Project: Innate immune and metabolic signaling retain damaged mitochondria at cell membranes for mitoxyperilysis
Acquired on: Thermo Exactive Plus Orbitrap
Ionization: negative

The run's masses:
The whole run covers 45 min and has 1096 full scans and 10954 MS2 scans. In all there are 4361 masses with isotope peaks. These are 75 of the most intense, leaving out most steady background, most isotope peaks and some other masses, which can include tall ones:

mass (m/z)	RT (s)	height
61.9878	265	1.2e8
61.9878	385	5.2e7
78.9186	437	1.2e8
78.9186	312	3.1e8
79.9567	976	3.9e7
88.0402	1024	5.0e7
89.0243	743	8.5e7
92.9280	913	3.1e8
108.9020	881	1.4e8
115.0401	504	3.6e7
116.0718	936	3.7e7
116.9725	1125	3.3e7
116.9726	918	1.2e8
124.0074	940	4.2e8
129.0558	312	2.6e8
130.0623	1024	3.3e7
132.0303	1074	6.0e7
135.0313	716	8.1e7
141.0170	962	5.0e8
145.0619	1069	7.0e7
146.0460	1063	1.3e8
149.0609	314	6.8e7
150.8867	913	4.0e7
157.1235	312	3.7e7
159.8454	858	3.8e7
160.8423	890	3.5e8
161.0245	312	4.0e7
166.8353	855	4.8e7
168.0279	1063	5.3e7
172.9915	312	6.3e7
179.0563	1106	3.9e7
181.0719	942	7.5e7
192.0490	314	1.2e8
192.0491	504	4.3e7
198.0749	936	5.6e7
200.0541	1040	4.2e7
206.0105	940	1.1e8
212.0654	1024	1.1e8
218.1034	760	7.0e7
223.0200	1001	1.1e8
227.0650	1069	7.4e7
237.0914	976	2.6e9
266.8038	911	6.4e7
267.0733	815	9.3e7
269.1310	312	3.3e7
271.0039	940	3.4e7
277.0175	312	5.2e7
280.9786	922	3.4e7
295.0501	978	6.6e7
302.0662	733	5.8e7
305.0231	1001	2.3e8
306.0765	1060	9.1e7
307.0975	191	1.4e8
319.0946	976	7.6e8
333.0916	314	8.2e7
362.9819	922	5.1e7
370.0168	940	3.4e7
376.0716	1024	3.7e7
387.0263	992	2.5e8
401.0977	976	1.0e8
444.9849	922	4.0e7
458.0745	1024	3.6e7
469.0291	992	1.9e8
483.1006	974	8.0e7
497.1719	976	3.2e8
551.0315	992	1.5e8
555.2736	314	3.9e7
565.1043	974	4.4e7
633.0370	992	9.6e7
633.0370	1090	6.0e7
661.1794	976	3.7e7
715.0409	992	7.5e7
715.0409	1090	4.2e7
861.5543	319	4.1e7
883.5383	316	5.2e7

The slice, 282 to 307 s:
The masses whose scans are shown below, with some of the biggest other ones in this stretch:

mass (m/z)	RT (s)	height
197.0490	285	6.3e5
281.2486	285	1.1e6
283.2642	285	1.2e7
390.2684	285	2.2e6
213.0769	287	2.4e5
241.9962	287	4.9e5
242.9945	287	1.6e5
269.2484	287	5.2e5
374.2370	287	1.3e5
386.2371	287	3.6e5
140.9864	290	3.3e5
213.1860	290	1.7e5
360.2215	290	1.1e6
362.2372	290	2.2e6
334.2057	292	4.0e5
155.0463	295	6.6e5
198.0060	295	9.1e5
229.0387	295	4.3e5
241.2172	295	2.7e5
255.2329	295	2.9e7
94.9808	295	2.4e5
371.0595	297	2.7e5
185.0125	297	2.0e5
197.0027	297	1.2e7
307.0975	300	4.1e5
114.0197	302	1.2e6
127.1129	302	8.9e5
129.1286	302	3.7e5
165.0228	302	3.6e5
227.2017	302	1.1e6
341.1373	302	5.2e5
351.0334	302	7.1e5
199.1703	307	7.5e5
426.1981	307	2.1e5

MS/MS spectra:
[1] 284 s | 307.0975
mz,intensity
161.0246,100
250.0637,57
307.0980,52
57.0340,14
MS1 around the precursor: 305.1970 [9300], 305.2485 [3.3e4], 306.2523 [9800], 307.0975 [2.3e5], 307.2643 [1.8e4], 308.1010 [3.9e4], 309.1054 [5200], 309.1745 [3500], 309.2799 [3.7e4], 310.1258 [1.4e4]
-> Likely formula C19H16O4 ([M-H]-, ion C19H15O4-). Estimated probability 1.00. Likely class: Coumarins and derivatives.

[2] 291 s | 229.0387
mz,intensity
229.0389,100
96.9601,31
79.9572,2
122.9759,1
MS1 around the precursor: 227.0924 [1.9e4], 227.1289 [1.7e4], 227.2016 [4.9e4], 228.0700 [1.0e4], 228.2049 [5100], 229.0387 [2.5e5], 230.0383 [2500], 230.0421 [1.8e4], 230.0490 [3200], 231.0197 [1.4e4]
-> Best ion formula, uncertain: C6H13O7S-. Estimated probability 0.53. Likely class: Organic sulfuric acids and derivatives.

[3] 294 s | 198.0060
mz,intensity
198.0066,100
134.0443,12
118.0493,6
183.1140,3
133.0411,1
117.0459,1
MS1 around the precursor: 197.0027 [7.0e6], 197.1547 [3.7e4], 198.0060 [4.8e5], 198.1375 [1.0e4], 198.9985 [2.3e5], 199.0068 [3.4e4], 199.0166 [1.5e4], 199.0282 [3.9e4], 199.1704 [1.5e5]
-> Ion formula C7H5N2O3S-; adduct and structure open. What was isolated is the M+1 isotope of that ion.

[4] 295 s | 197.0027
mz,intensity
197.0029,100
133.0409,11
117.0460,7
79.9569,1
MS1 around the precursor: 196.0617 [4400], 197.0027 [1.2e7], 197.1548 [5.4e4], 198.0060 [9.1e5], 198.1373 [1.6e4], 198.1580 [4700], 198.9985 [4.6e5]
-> Fragments: 133.0409 C7H5N2O-, 117.0460 C7H5N2-. Likely formula C7H6N2O3S ([M-H]-, ion C7H5N2O3S-). Estimated probability 1.00.
Candidates for C7H6N2O3S [M-H]-, with the chance of each: 1H-benzimidazole-2-sulfonic acid, O=S(=O)(O)c1nc2ccccc2[nH]1 0.07; 3H-benzimidazole-5-sulfonic acid, O=S(=O)(O)c1ccc2nc[nH]c2c1 0.07; not listed 0.86

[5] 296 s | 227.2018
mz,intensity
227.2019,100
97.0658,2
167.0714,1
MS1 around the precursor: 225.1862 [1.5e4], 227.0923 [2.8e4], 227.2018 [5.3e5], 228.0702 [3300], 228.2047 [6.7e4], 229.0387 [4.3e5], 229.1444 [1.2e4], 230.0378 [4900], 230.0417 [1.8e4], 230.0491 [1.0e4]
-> Ion formula C14H27O2-; adduct and structure open. Estimated probability 1.00.

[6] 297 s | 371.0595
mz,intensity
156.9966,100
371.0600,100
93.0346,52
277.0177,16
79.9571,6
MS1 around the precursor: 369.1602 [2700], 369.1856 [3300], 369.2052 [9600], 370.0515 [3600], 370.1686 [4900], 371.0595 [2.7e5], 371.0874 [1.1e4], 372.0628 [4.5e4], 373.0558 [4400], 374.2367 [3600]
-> Fragments: 277.0177 C13H9O5S-, 156.9966 C6H5O3S-, 93.0346 C6H5O-. Tentatively 2-[hydroxy-bis(4-hydroxyphenyl)methyl]benzenesulfonic acid, O=S(=O)(O)c1ccccc1C(O)(c1ccc(O)cc1)c1ccc(O)cc1 (C19H16O6S, [M-H]-). Estimated probability 0.59.
Candidates for C19H16O6S [M-H]-, with the chance of each: 2-[hydroxy-bis(4-hydroxyphenyl)methyl]benzenesulfonic acid, O=S(=O)(O)c1ccccc1C(O)(c1ccc(O)cc1)c1ccc(O)cc1 0.59; not listed 0.41

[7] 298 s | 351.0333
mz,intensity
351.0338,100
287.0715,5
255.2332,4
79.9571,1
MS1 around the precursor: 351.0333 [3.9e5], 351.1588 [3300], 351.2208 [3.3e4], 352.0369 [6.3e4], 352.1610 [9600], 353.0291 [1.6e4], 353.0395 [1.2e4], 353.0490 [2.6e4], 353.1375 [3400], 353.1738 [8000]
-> Likely formula C19H12O5S ([M-H]-, ion C19H11O5S-). Estimated probability 0.96.
Candidates for C19H12O5S [M-H]-, with the chance of each: 2-(3-oxoxanthen-9-yl)benzenesulfonic acid, O=c1ccc2c(-c3ccccc3S(=O)(=O)O)c3ccccc3oc-2c1 0.26; O=S1(=O)OC2(c3ccccc3Oc3cc(O)ccc32)c2ccccc21 (in silico) 0.04; 2-(dibenzofuran-2-carbonyl)benzenesulfonic acid, O=C(c1ccc2oc3ccccc3c2c1)c1ccccc1S(=O)(=O)O 0.04; not listed 0.66

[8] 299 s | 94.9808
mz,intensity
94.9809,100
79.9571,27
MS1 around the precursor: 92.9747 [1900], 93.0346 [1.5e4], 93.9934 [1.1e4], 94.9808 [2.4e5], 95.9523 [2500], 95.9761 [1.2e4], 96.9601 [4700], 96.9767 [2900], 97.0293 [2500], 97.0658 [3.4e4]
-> [M-H]- of CH4O3S; a weak lead is Methanesulfonic acid, CS(=O)(=O)O or something close to it. Estimated probability 0.51.
Candidates for CH4O3S [M-H]-, with the chance of each: Methanesulfonic acid, CS(=O)(=O)O 0.48; not listed 0.52

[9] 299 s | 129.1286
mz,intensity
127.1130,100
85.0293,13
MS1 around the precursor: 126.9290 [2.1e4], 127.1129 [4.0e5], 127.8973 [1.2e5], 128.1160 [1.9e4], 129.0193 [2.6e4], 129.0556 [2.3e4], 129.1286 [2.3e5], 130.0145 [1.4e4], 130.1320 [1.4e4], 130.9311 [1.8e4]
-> Likely formula C8H18O ([M-H]-, ion C8H17O-).

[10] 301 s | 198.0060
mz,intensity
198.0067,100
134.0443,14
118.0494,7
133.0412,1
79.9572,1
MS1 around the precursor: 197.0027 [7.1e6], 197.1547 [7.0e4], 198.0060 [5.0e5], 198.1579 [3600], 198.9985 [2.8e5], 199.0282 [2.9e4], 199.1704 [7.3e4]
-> Ion formula C7H5N2O3S-; adduct and structure open. What was isolated is the M+1 isotope of that ion.

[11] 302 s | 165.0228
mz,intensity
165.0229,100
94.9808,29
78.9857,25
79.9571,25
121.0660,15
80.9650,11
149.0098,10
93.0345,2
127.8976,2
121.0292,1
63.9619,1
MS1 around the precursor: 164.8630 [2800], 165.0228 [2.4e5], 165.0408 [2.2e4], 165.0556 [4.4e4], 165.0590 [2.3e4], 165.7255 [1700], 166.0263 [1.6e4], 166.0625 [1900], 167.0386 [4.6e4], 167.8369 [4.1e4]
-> Fragments: 94.9808 CH3O3S-, 80.9650 HO3S-, 78.9857 CH3O2S-. Likely formula C5H10O4S ([M-H]-, ion C5H9O4S-). Estimated probability 0.89.
Candidates for C5H10O4S [M-H]-, with the chance of each: C=CCC(O)CS(=O)(=O)O (in silico) 0.09; 4-oxopentane-1-sulfonic acid, CC(=O)CCCS(=O)(=O)O 0.09; C=C(C)C(O)CS(=O)(=O)O (in silico) 0.04; not listed 0.78

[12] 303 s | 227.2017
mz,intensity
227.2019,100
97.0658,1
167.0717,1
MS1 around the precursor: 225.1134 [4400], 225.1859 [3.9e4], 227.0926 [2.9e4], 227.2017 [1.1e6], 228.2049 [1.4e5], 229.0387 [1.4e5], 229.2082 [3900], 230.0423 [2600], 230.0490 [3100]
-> Ion formula C14H27O2-; adduct and structure open. Estimated probability 1.00.

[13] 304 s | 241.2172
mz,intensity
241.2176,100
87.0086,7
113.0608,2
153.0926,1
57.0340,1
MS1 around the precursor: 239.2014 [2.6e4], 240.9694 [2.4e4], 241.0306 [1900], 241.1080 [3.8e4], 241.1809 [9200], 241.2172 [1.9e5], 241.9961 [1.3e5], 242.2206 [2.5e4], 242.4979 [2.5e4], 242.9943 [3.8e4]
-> Best ion formula, uncertain: C15H29O2-. A better scan would help confirm this.

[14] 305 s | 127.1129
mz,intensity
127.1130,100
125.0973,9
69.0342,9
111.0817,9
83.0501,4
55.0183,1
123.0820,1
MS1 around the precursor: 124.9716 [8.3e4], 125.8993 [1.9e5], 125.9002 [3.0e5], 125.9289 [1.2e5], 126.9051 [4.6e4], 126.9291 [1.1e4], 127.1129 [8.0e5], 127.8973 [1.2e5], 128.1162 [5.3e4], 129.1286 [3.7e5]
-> Ion formula C8H15O-; adduct and structure open. Estimated probability 1.00.

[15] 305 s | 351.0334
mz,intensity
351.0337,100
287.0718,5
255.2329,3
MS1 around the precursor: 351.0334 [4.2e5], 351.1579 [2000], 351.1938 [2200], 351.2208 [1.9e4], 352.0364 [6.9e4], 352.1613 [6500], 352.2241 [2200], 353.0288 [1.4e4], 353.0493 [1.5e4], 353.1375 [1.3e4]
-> Likely formula C19H12O5S ([M-H]-, ion C19H11O5S-). Estimated probability 0.96.
Candidates for C19H12O5S [M-H]-, with the chance of each: 2-(3-oxoxanthen-9-yl)benzenesulfonic acid, O=c1ccc2c(-c3ccccc3S(=O)(=O)O)c3ccccc3oc-2c1 0.26; O=S1(=O)OC2(c3ccccc3Oc3cc(O)ccc32)c2ccccc21 (in silico) 0.04; 2-(dibenzofuran-2-carbonyl)benzenesulfonic acid, O=C(c1ccc2oc3ccccc3c2c1)c1ccccc1S(=O)(=O)O 0.04; not listed 0.66

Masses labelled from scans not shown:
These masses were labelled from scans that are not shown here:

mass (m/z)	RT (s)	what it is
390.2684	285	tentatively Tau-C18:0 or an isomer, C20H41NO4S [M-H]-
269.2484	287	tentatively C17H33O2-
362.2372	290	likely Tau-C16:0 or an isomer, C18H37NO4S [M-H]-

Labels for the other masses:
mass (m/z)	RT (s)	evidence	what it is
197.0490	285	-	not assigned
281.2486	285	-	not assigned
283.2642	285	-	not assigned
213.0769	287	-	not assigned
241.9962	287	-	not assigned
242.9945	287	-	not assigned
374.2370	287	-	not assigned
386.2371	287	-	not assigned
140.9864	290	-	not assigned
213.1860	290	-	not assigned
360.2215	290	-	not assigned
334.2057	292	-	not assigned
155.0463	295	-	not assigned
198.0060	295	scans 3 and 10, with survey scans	probably an isotope peak of 197.0027
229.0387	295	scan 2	tentatively C6H13O7S-
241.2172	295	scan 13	tentatively C15H29O2-
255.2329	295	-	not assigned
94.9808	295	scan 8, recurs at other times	tentatively Methanesulfonic acid or an isomer, CH4O3S [M-H]-, usually a lab contaminant (perhaps background, or a peak's tail)
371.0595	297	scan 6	tentatively 2-[hydroxy-bis(4-hydroxyphenyl)methyl]benzenesulfonic acid, C19H16O6S [M-H]-, usually a lab contaminant
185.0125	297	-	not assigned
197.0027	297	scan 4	probably C7H6N2O3S [M-H]-
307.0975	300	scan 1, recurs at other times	probably C19H16O4 [M-H]- (perhaps background, or a peak's tail)
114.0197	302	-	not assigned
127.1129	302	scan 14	C8H15O-
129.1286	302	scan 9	probably C8H18O [M-H]-
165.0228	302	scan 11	probably C5H10O4S [M-H]-
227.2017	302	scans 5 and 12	C14H27O2-
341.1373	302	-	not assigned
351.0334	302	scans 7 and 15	probably C19H12O5S [M-H]-
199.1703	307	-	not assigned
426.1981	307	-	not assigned